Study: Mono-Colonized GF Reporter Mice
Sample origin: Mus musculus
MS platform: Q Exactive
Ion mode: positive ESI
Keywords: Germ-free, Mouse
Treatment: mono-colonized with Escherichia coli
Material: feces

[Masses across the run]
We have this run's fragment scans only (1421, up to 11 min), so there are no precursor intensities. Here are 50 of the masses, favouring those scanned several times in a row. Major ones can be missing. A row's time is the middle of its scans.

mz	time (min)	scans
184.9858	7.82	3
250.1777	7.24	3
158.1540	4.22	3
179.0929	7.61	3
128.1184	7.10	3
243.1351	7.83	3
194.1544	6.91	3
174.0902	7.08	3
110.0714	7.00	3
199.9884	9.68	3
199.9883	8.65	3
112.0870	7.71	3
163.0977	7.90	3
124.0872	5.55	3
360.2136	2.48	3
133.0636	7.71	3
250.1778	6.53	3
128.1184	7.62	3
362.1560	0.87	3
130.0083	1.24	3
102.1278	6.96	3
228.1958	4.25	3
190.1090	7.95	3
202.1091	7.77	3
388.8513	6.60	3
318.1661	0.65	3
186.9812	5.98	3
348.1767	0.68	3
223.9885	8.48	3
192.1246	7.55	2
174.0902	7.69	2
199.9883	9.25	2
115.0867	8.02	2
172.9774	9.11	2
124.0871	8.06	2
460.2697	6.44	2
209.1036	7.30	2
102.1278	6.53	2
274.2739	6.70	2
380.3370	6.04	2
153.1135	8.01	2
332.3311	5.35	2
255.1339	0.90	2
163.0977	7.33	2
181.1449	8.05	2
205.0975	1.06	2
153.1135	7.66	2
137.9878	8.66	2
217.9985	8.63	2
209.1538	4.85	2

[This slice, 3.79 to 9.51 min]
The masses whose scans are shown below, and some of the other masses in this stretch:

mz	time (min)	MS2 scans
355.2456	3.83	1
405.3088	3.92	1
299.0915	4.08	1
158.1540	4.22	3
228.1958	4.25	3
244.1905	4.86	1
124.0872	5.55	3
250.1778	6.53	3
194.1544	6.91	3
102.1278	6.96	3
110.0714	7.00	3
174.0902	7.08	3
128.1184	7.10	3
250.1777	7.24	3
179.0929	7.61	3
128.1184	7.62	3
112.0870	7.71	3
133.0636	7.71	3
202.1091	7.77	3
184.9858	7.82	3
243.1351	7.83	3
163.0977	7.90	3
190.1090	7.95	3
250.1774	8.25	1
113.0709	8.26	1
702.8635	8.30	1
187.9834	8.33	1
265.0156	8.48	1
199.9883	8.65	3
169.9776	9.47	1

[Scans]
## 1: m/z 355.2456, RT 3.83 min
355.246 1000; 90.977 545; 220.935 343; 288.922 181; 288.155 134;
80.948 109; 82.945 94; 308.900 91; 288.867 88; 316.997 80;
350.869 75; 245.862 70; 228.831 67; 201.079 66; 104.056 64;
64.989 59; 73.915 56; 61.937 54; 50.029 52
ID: Ion formula C18H36NaO5+; adduct and structure open. Another ion of the same compound would help confirm this. Much of the strong signal is not assigned to this ion.

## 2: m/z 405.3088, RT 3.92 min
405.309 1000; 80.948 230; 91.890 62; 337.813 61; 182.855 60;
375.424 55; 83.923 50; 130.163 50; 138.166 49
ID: Ion formula probably C22H42N2NaO3+. Another ion of the same compound would help confirm this.

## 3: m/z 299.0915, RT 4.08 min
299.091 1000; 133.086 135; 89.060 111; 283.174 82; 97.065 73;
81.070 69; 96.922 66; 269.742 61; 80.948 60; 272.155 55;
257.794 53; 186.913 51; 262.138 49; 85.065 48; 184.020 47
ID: Ion formula probably C17H15O5+. This scan alone may not settle the call.

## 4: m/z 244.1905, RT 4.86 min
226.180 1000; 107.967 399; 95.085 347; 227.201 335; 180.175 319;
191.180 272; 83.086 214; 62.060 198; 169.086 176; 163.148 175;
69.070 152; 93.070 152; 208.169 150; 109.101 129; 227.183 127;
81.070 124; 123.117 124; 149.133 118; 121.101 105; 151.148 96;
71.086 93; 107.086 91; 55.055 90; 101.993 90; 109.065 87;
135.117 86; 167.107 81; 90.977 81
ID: Ion C13H26NO3+, likely [M+H]+ of C13H25NO3; structure open. Estimated probability 0.82.
Peak assignments: 55.055 C4H7+; 62.060 C2H8NO+; 69.070 C5H9+; 71.086 C5H11+; 81.070 C6H9+; 83.086 C6H11+; 93.070 C7H9+; 95.085 C7H11+; 107.086 C8H11+; 109.065 C7H9O+; 109.101 C8H13+; 121.101 C9H13+; 123.117 C9H15+; 135.117 C10H15+; 149.133 C11H17+; 151.148 C11H19+; 163.148 C12H19+; 167.107 C10H15O2+; 180.175 C12H22N+; 208.169 C13H22NO+; 226.180 C13H24NO2+

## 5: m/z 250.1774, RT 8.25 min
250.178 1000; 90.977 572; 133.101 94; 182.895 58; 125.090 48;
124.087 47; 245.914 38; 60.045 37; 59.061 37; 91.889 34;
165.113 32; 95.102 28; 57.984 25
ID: Ion formula probably C13H25NNaO2+. Another ion of the same compound would help confirm this.

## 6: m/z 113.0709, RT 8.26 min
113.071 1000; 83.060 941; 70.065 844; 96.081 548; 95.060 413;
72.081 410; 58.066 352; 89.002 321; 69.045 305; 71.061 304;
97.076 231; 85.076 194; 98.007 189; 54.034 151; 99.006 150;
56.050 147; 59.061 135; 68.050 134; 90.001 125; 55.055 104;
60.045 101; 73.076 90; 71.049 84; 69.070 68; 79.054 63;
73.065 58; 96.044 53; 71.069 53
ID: Ion C5H9N2O+, likely [M+H]+ of C5H8N2O; structure open. Estimated probability 0.75.
Peak assignments: 54.034 C3H4N+; 55.055 C4H7+; 56.050 C3H6N+; 58.066 C3H8N+; 59.061 C2H7N2+; 60.045 C2H6NO+; 68.050 C4H6N+; 69.045 C3H5N2+; 70.065 C4H8N+; 71.061 C3H7N2+; 73.065 C4H9O+; 83.060 C4H7N2+; 85.076 C4H9N2+; 95.060 C5H7N2+; 96.044 C5H6NO+; 113.071 C5H9N2O+ (precursor)

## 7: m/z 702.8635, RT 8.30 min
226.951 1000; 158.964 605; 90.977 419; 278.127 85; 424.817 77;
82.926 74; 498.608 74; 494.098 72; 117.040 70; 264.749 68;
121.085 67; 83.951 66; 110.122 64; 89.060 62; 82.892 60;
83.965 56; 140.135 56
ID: Fragments with one fitting formula: 121.085 C5H13O3+, 89.060 C4H9O2+.

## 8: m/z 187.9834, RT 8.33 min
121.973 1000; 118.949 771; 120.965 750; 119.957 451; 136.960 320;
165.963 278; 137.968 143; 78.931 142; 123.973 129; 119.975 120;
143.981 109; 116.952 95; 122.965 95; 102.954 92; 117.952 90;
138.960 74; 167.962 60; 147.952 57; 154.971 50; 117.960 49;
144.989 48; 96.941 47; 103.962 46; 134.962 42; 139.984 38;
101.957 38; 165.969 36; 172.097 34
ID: Reads as inorganic or metal-containing ion. Estimated probability 0.80.

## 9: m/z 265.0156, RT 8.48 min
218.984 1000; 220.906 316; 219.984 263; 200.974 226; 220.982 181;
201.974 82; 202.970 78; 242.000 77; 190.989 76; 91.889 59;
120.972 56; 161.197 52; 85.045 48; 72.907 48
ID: Reads as inorganic or metal-containing ion. Estimated probability 0.80.

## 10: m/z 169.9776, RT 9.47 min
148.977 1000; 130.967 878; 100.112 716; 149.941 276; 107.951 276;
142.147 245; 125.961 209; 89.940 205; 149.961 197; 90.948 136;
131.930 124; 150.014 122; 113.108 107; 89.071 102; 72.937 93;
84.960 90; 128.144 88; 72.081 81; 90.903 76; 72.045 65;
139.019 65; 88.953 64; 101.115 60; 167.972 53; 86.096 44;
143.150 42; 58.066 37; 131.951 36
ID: Reads as iron adduct ion (FeC4H6N2O2+). Estimated probability 0.97.

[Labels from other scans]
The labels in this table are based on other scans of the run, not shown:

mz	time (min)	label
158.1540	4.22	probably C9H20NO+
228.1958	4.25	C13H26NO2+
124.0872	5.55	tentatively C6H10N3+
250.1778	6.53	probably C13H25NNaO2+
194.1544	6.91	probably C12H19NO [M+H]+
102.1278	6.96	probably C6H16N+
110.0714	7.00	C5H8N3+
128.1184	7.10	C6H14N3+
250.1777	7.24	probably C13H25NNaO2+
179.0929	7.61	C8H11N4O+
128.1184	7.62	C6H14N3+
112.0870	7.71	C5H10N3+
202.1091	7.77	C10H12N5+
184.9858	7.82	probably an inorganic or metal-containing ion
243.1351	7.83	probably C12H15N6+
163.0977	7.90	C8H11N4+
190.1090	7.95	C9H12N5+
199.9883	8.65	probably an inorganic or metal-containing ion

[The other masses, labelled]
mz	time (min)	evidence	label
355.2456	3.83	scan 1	probably C18H36NaO5+ (the spectrum may be mixed)
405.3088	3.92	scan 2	tentatively C22H42N2NaO3+
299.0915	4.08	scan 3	tentatively C17H15O5+
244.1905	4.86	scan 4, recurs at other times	probably C13H25NO3 [M+H]+ (perhaps background, or a peak's tail)
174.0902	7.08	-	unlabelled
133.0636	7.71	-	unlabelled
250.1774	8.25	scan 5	tentatively C13H25NNaO2+
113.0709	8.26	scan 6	probably C5H8N2O [M+H]+
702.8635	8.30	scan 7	unlabelled
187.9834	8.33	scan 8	probably an inorganic or metal-containing ion
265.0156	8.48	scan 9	probably an inorganic or metal-containing ion
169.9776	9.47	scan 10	probably an iron adduct ion